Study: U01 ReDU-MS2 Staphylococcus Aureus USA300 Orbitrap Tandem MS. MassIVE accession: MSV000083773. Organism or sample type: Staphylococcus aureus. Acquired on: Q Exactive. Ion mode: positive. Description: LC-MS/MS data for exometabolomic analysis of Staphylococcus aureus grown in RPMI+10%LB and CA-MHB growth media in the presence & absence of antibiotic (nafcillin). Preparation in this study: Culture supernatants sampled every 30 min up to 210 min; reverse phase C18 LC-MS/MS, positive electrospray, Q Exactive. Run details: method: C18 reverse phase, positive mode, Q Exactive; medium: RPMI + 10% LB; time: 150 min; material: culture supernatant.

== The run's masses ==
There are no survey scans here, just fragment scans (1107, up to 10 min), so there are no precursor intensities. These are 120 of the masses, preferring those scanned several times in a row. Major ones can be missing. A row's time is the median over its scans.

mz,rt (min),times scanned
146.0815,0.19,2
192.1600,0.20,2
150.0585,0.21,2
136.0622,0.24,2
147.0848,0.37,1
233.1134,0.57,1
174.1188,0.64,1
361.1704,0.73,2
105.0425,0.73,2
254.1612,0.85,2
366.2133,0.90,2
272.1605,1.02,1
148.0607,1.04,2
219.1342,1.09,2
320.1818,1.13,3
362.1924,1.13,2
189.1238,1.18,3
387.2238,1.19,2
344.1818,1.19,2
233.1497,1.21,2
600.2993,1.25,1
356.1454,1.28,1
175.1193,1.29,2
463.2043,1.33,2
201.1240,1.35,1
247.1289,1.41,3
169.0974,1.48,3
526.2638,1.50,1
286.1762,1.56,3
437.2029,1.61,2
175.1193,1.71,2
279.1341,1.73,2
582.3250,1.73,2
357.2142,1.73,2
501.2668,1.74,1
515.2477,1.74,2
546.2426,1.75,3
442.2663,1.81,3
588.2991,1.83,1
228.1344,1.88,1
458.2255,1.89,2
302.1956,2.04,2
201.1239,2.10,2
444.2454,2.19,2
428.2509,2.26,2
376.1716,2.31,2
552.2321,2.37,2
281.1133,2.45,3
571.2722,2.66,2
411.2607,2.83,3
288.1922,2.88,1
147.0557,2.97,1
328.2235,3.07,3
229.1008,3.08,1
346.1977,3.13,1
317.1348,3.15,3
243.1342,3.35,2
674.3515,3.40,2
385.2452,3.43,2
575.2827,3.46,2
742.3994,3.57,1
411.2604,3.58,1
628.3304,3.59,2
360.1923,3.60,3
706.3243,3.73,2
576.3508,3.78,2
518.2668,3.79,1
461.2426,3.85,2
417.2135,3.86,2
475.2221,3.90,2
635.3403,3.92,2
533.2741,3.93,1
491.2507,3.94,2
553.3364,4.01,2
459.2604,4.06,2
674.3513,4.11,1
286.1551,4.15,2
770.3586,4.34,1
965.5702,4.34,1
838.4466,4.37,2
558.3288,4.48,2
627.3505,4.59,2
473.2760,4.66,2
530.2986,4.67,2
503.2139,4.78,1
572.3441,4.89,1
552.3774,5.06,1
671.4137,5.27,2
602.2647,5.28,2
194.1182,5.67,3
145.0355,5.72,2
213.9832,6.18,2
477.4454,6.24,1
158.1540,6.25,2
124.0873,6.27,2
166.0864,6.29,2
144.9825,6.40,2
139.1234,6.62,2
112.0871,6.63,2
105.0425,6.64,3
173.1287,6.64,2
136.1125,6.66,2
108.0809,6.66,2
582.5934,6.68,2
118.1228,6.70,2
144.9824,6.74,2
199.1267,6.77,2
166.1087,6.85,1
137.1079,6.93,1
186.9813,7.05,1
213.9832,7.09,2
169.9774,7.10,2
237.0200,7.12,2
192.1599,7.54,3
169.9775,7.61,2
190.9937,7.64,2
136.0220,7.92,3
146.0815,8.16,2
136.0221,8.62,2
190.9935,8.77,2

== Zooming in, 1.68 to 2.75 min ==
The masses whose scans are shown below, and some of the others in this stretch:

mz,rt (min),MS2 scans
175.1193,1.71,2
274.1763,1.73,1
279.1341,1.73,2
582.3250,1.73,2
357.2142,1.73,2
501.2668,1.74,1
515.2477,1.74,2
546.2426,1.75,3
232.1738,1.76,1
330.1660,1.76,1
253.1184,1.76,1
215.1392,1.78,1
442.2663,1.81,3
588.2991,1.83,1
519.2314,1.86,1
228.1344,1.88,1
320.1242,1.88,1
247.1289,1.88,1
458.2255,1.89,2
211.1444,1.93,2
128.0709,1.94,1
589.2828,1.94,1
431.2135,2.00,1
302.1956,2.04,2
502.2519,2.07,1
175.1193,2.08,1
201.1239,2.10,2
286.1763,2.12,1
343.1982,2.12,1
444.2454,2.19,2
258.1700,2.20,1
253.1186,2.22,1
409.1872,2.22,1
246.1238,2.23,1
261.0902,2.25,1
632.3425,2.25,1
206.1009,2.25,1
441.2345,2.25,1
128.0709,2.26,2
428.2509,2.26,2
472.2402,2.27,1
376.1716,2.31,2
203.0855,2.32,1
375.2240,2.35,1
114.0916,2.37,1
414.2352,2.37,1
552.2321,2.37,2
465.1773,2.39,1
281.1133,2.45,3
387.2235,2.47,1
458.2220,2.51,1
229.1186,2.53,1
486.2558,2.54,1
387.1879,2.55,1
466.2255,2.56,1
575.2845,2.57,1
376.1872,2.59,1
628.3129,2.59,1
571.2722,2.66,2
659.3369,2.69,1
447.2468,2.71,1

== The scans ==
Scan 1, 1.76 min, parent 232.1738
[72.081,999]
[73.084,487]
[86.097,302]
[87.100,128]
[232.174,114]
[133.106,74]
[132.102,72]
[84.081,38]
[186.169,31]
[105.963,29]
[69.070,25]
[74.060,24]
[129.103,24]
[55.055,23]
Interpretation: Tentatively ValylIsoleucine, CCC(C)C(NC(=O)C(N)C(C)C)C(=O)O or a related isomer (C11H22N2O3, [M+H]+). Likely class: Carboxylic acids and derivatives. The selected precursor is its M+1 isotope peak.

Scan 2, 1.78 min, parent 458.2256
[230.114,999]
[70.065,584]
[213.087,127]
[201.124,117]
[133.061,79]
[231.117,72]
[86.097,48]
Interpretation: Assigned product ions: 230.114 C9H16N3O4+, 213.087 C9H13N2O4+, 70.065 C4H8N+. Ion formula C19H32N5O8+; adduct and structure open. Likely class: Polypeptides.

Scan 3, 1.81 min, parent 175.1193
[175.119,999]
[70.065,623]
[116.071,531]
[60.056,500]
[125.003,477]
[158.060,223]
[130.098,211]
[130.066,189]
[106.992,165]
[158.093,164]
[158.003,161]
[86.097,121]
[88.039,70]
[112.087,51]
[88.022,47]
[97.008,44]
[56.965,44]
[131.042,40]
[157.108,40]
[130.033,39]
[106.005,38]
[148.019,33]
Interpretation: Fragments: 158.093 C6H12N3O2+, 130.098 C5H12N3O+, 116.071 C5H10NO2+, 70.065 C4H8N+. C6H14N4O2, seen as [M+H]+; assigned to Arginine, NC(N)=NCCCC(N)C(=O)O. Likely class: Carboxylic acids and derivatives.
Chance of each structure for C6H14N4O2 [M+H]+:
- Arginine, NC(N)=NCCCC(N)C(=O)O, p=0.91
- something else, p=0.09

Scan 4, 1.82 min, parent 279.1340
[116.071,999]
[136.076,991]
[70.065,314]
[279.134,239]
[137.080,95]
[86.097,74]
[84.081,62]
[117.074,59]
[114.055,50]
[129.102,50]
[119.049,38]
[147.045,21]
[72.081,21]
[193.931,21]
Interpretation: Diagnostic: 136.076 tyrosine immonium, 70.065 pyrrolinium (proline/pyrrolidine immonium). Putatively tyrosyl-proline (C14H18N2O4, [M+H]+): NC(Cc1ccc(O)cc1)C(=O)N1CCCC1C(=O)O

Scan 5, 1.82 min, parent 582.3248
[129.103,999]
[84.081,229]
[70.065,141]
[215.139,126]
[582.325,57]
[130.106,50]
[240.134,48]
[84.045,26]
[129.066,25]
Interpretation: Assigned product ions: 129.103 C6H13N2O+, 84.081 C5H10N+, 70.065 C4H8N+. Ion formula C26H44N7O8+; adduct and structure open. Likely class: Polypeptides.

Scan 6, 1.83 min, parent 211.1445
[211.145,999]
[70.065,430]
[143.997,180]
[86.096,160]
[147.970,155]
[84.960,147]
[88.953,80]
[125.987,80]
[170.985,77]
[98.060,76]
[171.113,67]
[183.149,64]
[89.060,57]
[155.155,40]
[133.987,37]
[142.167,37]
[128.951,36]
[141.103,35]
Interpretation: Assigned ions: 183.149 C10H19N2O+, 171.113 C8H15N2O2+, 155.155 C9H19N2+, 98.060 C5H8NO+, 86.096 C5H12N+, 70.065 C4H8N+. Ion formula C11H19N2O2+; adduct and structure open. Likely class: Carboxylic acids and derivatives.
Chance of each structure for C11H18N2O2 [M+H]+:
- Cyclo(proline-leucine), CC(C)CC1NC(=O)C2CCCN2C1=O, p=0.18
- something else, p=0.82

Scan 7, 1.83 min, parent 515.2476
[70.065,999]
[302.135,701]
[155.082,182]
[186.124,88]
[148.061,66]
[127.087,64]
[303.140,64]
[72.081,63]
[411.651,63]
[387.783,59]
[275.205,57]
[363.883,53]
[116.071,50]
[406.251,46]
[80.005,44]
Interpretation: Peaks explained: 302.135 C12H20N3O6+, 186.124 C8H16N3O2+, 155.082 C7H11N2O2+, 148.061 C5H10NO4+, 127.087 C6H11N2O+, 70.065 C4H8N+. C21H35N6O9+; most likely C21H34N6O9 as [M+H]+. No structure assigned. Likely class: Carboxylic acids and derivatives.
Chance of each structure for C21H34N6O9 [M+H]+:
- CC(C)C(NC(=O)C(N)CC(N)=O)C(=O)N1CCCC1C(=O)NCC(=O)NC(CCC(=O)O)C(=O)O (in silico), p=0.21
- something else, p=0.79

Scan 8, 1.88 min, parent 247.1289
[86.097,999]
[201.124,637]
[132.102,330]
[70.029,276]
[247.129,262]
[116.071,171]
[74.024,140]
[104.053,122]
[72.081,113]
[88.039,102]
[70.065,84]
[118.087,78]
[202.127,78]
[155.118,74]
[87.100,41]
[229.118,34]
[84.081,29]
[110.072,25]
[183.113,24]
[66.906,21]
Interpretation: Peaks explained: 201.124 C9H17N2O3+, 132.102 C6H14NO2+, 116.071 C5H10NO2+, 86.097 C5H12N+, 74.024 C2H4NO2+, 70.029 C3H4NO+. C10H19N2O5+; most likely C10H18N2O5 as [M+H]+. No structure assigned.
Chance of each structure for C10H18N2O5 [M+H]+:
- beta-Aspartylleucine, CC(C)CC(NC(=O)CC(N)C(=O)O)C(=O)O, p=0.43
- Asp-Ile, CCC(C)C(NC(=O)C(N)CC(=O)O)C(=O)O, p=0.03
- something else, p=0.54

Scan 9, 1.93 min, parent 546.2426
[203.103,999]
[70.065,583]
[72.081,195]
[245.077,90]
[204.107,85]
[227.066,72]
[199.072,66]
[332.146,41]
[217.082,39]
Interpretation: Fragment formulas: 245.077 C9H13N2O6+, 203.103 C8H15N2O4+, 72.081 C4H10N+, 70.065 C4H8N+. C22H36N5O11+; most likely C22H35N5O11 as [M+H]+. No structure assigned. Likely class: Polypeptides.
Chance of each structure for C22H35N5O11 [M+H]+:
- CC(C)C(NC(=O)C(CCC(=O)O)NC(=O)C(N)CC(=O)O)C(=O)N1CCCC1C(=O)NC(CO)C(=O)O (in silico), p=0.13
- something else, p=0.87

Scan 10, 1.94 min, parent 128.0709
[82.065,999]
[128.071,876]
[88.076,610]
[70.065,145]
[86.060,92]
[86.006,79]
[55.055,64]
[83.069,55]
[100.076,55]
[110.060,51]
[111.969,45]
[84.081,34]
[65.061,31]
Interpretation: Assigned ions: 110.060 C6H8NO+, 100.076 C5H10NO+, 86.060 C4H8NO+, 82.065 C5H8N+, 70.065 C4H8N+, 55.055 C4H7+. C6H10NO2+; most likely C6H9NO2 as [M+H]+. No structure assigned. Likely class: Carboxylic acids and derivatives.
Chance of each structure for C6H9NO2 [M+H]+:
- 2,3,4,5-tetrahydropyridine-2-carboxylic acid, O=C(O)C1CCCC=N1, p=0.11
- 4-methyl-2,3-dihydro-1H-pyrrole-2-carboxylic acid, CC1=CNC(C(=O)O)C1, p=0.06
- something else, p=0.83

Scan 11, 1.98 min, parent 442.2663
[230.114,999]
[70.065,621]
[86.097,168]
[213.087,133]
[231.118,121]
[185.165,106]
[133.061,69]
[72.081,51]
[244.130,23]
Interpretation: Peaks explained: 230.114 C9H16N3O4+, 86.097 C5H12N+, 70.065 C4H8N+. C20H36N5O6+; most likely C20H35N5O6 as [M+H]+. No structure assigned.
Chance of each structure for C20H35N5O6 [M+H]+:
- CC(C)CC(N)C(=O)NC(C(=O)N1CCCC1C(=O)NC(CC(N)=O)C(=O)O)C(C)C (in silico), p=0.07
- CCC(C)C(N)C(=O)NC(C(=O)N1CCCC1C(=O)NC(CC(N)=O)C(=O)O)C(C)C (in silico), p=0.04
- something else, p=0.89

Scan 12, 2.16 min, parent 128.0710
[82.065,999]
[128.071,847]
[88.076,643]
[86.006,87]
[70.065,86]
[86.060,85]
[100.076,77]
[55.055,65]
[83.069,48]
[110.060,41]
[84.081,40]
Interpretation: Fragment formulas: 82.065 C5H8N+, 70.065 C4H8N+. C6H10NO2+; most likely C6H9NO2 as [M+H]+. No structure assigned. Likely class: Carboxylic acids and derivatives.
Chance of each structure for C6H9NO2 [M+H]+:
- 2,3,4,5-tetrahydropyridine-2-carboxylic acid, O=C(O)C1CCCC=N1, p=0.11
- 4-methyl-2,3-dihydro-1H-pyrrole-2-carboxylic acid, CC1=CNC(C(=O)O)C1, p=0.06
- something else, p=0.83

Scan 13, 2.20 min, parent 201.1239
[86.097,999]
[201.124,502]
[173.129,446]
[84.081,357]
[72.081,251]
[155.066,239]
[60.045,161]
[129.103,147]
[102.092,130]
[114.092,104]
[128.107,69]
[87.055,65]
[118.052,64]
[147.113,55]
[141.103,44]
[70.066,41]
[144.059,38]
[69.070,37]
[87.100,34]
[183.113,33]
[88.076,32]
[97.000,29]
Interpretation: Assigned product ions: 173.129 C8H17N2O2+, 86.097 C5H12N+, 84.081 C5H10N+, 72.081 C4H10N+. Ion formula C9H17N2O3+; adduct and structure open. Likely class: Carboxylic acids and derivatives.

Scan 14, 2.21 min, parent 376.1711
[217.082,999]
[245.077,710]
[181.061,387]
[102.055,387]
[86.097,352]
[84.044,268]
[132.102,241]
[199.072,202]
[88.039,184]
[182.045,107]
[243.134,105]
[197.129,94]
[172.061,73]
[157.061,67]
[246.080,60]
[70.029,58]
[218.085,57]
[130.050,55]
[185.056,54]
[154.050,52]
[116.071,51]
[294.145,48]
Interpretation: Assigned ions: 245.077 C9H13N2O6+, 217.082 C8H13N2O5+, 181.061 C8H9N2O3+, 102.055 C4H8NO2+, 86.097 C5H12N+, 84.044 C4H6NO+. C15H26N3O8+; most likely C15H25N3O8 as [M+H]+. No structure assigned.
Chance of each structure for C15H25N3O8 [M+H]+:
- Asp-Glu-Leu, CC(C)CC(NC(=O)C(CCC(=O)O)NC(=O)C(N)CC(=O)O)C(=O)O, p=0.10
- Asp-Glu-Ile, CCC(C)C(NC(=O)C(CCC(=O)O)NC(=O)C(N)CC(=O)O)C(=O)O, p=0.07
- Glu-Asp-Ile, CCC(C)C(NC(=O)C(CC(=O)O)NC(=O)C(N)CCC(=O)O)C(=O)O, p=0.04
- something else, p=0.79

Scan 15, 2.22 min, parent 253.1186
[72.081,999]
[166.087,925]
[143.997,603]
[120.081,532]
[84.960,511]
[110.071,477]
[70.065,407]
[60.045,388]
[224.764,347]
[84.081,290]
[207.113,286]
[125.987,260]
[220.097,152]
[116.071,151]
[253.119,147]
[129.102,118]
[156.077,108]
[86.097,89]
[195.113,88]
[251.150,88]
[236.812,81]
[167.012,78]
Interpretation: Neutral losses: CH2O2 to 207.113. Fragment formulas: 166.087 C9H12NO2+, 120.081 C8H10N+, 84.081 C5H10N+, 72.081 C4H10N+, 70.065 C4H8N+, 60.045 C2H6NO+. [M+H]+ of C12H16N2O4; probably Ser-phe, NC(CO)C(=O)NC(Cc1ccccc1)C(=O)O or a near isomer. Likely class: Carboxylic acids and derivatives.
Chance of each structure for C12H16N2O4 [M+H]+:
- Ser-phe, NC(CO)C(=O)NC(Cc1ccccc1)C(=O)O, p=0.43
- something else, p=0.57

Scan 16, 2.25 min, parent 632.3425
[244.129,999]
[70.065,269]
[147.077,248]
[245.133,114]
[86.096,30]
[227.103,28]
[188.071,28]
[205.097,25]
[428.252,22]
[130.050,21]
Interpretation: Fragments: 244.129 C10H18N3O4+, 147.077 C5H11N2O3+, 70.065 C4H8N+. Tentative composition C30H46N7O8+.

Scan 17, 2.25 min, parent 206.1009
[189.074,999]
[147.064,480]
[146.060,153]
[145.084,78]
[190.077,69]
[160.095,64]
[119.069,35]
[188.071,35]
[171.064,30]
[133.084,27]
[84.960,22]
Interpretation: Reads as magnesium adduct ion (MgC8H17NO2Na+).

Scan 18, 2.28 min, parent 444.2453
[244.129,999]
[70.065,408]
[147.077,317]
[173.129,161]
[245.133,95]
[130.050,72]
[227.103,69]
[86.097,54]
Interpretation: Peaks explained: 244.129 C10H18N3O4+, 227.103 C10H15N2O4+, 173.129 C8H17N2O2+, 147.077 C5H11N2O3+, 130.050 C5H8NO3+, 70.065 C4H8N+. C19H34N5O7+; most likely C19H33N5O7 as [M+H]+. No structure assigned.

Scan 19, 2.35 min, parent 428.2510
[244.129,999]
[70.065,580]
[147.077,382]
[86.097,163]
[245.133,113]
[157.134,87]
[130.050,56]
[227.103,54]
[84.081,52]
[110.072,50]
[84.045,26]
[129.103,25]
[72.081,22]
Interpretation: Assigned product ions: 244.129 C10H18N3O4+, 70.065 C4H8N+. C19H34N5O6+; most likely C19H33N5O6 as [M+H]+. No structure assigned. Likely class: Polypeptides.
Chance of each structure for C19H33N5O6 [M+H]+:
- CCC(C)C(NC(=O)C(C)N)C(=O)N1CCCC1C(=O)NC(CCC(N)=O)C(=O)O (in silico), p=0.10
- CC(C)CC(NC(=O)C(C)N)C(=O)N1CCCC1C(=O)NC(CCC(N)=O)C(=O)O (in silico), p=0.07
- something else, p=0.83

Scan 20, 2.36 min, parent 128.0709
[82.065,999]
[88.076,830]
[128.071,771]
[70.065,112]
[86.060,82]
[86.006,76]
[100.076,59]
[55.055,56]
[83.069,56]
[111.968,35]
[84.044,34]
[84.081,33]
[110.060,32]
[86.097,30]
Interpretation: C6H10NO2+; most likely C6H9NO2 as [M+H]+. No structure assigned. Likely class: Carboxylic acids and derivatives.
Chance of each structure for C6H9NO2 [M+H]+:
- 2,3,4,5-tetrahydropyridine-2-carboxylic acid, O=C(O)C1CCCC=N1, p=0.11
- 4-methyl-2,3-dihydro-1H-pyrrole-2-carboxylic acid, CC1=CNC(C(=O)O)C1, p=0.06
- something else, p=0.83

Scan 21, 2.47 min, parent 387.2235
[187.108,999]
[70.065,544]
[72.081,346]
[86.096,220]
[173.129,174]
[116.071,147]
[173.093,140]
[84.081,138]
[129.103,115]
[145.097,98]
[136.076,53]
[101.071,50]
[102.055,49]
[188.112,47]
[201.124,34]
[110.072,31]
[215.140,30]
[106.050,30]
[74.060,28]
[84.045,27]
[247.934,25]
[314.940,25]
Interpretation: Assigned product ions: 187.108 C8H15N2O3+, 72.081 C4H10N+, 70.065 C4H8N+. C17H31N4O6+; most likely C17H30N4O6 as [M+H]+. No structure assigned.
Chance of each structure for C17H30N4O6 [M+H]+:
- CC(NC(=O)C1CCCN1C(=O)C(NC(=O)C(N)C(C)O)C(C)C)C(=O)O (in silico), p=0.21
- something else, p=0.79

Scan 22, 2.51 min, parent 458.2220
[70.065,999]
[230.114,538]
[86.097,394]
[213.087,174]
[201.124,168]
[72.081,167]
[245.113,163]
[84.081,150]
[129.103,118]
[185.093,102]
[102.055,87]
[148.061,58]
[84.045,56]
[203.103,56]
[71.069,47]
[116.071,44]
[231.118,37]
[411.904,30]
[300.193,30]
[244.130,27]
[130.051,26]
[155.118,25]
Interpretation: Low-mass fragments fit 129.103 C6H13N2O+, 86.097 C5H12N+, 84.081 C5H10N+, 72.081 C4H10N+, 70.065 C4H8N+.

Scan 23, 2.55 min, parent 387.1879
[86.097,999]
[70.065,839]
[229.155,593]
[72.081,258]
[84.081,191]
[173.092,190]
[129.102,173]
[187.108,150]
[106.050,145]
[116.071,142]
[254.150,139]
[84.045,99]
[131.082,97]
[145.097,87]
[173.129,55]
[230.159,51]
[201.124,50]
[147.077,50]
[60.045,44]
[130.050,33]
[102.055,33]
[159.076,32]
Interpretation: Assigned ions: 229.155 C11H21N2O3+, 86.097 C5H12N+, 72.081 C4H10N+, 70.065 C4H8N+. Tentative composition C16H27N4O7+.

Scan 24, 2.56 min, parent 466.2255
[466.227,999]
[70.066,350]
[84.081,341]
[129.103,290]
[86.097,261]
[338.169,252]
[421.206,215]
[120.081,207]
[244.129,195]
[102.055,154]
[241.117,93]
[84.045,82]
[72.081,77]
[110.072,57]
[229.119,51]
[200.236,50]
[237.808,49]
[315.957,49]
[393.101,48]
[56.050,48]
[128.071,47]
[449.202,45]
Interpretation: Low-mass fragments fit 129.103 C6H13N2O+, 120.081 C8H10N+, 86.097 C5H12N+, 84.081 C5H10N+, 70.066 C4H8N+.

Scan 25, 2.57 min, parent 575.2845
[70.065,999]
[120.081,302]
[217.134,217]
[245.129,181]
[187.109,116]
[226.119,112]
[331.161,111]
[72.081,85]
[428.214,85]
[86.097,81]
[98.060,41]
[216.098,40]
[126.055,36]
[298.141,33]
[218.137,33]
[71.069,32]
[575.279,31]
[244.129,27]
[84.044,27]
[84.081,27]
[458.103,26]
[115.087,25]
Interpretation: Fragments: 120.081 C8H10N+, 70.065 C4H8N+. Tentatively NC(=O)CCC(NC(=O)C1CCCN1C(=O)C1CCCN1C(=O)C(N)Cc1ccccc1)C(=O)NC(CO)C(=O)O or a related isomer (C27H38N6O8, [M+H]+). Likely class: Polypeptides.
Chance of each structure for C27H38N6O8 [M+H]+:
- NC(=O)CCC(NC(=O)C1CCCN1C(=O)C1CCCN1C(=O)C(N)Cc1ccccc1)C(=O)NC(CO)C(=O)O, p=0.42
- something else, p=0.58

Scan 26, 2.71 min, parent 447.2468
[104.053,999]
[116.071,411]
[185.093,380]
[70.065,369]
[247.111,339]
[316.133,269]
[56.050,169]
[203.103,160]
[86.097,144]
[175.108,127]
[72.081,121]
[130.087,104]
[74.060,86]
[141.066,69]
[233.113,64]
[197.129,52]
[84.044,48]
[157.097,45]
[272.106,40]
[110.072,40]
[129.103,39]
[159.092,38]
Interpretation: Low-mass fragments fit 116.071 C5H10NO2+, 86.097 C5H12N+, 72.081 C4H10N+, 70.065 C4H8N+, 56.050 C3H6N+.

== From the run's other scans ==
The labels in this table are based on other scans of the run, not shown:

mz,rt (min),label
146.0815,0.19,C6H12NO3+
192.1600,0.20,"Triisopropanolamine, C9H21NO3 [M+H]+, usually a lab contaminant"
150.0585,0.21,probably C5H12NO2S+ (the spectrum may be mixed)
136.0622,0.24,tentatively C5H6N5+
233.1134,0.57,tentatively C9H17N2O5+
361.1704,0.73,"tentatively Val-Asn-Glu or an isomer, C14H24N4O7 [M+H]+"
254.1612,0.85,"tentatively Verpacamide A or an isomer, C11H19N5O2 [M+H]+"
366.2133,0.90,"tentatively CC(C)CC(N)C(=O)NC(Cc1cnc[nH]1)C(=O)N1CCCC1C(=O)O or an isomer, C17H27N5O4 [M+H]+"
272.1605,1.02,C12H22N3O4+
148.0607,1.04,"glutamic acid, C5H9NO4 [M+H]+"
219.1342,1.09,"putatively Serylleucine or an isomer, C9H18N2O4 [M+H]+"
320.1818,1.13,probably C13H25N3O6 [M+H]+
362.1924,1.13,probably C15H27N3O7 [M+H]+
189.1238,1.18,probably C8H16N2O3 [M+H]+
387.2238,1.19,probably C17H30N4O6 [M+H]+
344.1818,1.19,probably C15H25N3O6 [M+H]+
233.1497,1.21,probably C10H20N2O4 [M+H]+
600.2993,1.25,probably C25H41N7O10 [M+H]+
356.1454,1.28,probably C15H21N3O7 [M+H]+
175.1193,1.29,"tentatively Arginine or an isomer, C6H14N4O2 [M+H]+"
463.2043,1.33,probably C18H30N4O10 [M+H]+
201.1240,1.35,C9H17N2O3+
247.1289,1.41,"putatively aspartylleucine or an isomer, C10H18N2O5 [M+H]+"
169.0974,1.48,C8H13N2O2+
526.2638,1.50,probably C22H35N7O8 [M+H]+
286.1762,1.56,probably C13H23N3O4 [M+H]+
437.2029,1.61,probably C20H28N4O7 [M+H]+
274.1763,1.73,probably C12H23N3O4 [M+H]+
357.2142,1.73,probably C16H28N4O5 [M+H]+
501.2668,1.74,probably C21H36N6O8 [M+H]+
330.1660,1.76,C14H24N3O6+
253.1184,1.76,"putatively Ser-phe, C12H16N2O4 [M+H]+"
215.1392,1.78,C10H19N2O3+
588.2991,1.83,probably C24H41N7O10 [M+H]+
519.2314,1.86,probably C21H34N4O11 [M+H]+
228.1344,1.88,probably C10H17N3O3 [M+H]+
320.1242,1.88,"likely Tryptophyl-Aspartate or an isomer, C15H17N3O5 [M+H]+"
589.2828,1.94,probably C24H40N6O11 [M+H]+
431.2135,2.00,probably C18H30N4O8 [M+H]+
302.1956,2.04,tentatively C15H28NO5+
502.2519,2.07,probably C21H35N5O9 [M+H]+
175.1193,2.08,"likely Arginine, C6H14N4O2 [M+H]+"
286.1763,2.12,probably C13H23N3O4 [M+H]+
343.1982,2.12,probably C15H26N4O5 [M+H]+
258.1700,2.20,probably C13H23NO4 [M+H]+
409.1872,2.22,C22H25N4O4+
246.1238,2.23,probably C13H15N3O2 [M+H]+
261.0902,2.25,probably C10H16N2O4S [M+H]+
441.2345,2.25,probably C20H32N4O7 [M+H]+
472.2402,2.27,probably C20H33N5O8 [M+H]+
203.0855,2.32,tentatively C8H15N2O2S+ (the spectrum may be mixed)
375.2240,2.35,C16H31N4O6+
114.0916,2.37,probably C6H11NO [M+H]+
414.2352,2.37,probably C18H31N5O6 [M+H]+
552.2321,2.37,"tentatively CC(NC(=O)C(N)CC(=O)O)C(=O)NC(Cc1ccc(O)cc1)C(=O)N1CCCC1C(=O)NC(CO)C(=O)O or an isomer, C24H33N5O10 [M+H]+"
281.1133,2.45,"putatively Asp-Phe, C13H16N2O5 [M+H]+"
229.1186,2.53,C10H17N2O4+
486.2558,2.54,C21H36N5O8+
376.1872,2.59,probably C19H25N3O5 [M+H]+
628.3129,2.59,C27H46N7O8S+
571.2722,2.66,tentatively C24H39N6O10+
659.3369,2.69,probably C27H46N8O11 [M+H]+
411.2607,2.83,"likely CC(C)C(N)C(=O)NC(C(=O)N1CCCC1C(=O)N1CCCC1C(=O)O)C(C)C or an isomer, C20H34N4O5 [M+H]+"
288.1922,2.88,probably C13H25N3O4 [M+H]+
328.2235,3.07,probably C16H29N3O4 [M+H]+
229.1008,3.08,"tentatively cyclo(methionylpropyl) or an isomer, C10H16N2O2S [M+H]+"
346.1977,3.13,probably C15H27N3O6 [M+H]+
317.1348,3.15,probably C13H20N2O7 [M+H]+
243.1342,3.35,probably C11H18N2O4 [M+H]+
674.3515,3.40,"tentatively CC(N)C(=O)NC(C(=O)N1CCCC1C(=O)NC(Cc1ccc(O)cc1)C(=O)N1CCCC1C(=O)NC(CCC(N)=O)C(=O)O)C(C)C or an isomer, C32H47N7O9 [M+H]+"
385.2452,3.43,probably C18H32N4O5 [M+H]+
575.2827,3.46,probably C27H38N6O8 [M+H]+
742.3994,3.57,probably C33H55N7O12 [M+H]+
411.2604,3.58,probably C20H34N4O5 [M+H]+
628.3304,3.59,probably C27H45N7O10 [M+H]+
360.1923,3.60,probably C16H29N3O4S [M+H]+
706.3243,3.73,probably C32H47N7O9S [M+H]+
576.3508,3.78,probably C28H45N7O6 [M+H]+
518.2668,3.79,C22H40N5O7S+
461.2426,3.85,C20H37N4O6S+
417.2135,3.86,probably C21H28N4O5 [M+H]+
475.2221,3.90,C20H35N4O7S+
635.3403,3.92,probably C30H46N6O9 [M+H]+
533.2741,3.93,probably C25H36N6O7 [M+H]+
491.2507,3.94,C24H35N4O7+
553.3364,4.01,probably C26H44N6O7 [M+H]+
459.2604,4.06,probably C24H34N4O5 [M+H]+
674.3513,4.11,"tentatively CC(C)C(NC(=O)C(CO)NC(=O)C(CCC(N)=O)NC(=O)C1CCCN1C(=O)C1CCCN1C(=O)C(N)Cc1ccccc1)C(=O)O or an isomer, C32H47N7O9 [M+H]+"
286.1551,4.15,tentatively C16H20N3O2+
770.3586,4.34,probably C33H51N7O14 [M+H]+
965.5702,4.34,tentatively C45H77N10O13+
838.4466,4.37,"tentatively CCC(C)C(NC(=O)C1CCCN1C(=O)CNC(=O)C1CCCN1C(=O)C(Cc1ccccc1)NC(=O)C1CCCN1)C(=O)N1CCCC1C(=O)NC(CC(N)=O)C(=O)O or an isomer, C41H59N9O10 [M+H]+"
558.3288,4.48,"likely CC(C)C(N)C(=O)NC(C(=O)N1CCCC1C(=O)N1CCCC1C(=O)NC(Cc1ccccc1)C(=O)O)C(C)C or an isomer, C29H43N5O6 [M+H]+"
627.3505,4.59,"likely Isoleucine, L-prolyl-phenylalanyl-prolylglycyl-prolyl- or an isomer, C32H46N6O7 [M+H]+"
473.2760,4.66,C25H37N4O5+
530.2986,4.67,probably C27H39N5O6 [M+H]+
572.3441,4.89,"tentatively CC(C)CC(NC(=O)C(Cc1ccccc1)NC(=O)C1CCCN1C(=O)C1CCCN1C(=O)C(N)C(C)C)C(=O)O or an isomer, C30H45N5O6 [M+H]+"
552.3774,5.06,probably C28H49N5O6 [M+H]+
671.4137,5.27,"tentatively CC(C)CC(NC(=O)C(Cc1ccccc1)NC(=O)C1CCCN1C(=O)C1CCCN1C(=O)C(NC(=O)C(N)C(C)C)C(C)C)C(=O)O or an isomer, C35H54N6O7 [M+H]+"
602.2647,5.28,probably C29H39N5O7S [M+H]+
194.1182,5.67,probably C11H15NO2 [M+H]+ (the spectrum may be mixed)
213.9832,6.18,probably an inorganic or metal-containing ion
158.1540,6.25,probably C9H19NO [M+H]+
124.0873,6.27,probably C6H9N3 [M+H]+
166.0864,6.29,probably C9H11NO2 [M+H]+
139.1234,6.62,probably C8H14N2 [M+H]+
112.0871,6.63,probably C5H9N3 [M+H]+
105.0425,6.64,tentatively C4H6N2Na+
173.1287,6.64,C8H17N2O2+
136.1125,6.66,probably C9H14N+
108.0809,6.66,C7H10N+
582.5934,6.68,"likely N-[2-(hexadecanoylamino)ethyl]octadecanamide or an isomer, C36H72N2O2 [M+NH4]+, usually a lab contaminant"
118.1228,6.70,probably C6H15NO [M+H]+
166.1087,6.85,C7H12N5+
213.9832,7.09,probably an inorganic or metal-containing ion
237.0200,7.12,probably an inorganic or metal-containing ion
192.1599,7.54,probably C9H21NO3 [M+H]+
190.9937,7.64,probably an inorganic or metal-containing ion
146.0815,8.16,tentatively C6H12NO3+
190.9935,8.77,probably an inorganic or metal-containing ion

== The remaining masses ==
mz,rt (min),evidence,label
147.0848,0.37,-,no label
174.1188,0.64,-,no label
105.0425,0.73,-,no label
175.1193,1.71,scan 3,"Arginine, C6H14N4O2 [M+H]+"
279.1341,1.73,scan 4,"putatively tyrosyl-proline, C14H18N2O4 [M+H]+"
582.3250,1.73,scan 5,C26H44N7O8+
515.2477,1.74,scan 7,probably C21H34N6O9 [M+H]+
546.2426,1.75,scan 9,probably C22H35N5O11 [M+H]+
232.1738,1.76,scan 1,perhaps an isotope peak of C11H23N2O3+
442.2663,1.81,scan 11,probably C20H35N5O6 [M+H]+
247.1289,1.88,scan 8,probably C10H18N2O5 [M+H]+
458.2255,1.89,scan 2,C19H32N5O8+
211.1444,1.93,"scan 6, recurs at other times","C11H19N2O2+ (perhaps background, or a peak's tail)"
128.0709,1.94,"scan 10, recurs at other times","probably C6H9NO2 [M+H]+ (perhaps background, or a peak's tail)"
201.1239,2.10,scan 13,C9H17N2O3+
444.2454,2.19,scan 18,probably C19H33N5O7 [M+H]+
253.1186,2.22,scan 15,"likely Ser-phe or an isomer, C12H16N2O4 [M+H]+"
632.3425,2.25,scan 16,tentatively C30H46N7O8+
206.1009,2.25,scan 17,probably a magnesium adduct ion
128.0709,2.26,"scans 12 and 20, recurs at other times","probably C6H9NO2 [M+H]+ (perhaps background, or a peak's tail)"
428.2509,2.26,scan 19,probably C19H33N5O6 [M+H]+
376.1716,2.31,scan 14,probably C15H25N3O8 [M+H]+
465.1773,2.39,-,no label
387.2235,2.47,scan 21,probably C17H30N4O6 [M+H]+
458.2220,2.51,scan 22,no label
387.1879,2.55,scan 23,tentatively C16H27N4O7+
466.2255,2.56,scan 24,no label
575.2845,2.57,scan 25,"tentatively NC(=O)CCC(NC(=O)C1CCCN1C(=O)C1CCCN1C(=O)C(N)Cc1ccccc1)C(=O)NC(CO)C(=O)O or an isomer, C27H38N6O8 [M+H]+"
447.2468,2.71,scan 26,no label
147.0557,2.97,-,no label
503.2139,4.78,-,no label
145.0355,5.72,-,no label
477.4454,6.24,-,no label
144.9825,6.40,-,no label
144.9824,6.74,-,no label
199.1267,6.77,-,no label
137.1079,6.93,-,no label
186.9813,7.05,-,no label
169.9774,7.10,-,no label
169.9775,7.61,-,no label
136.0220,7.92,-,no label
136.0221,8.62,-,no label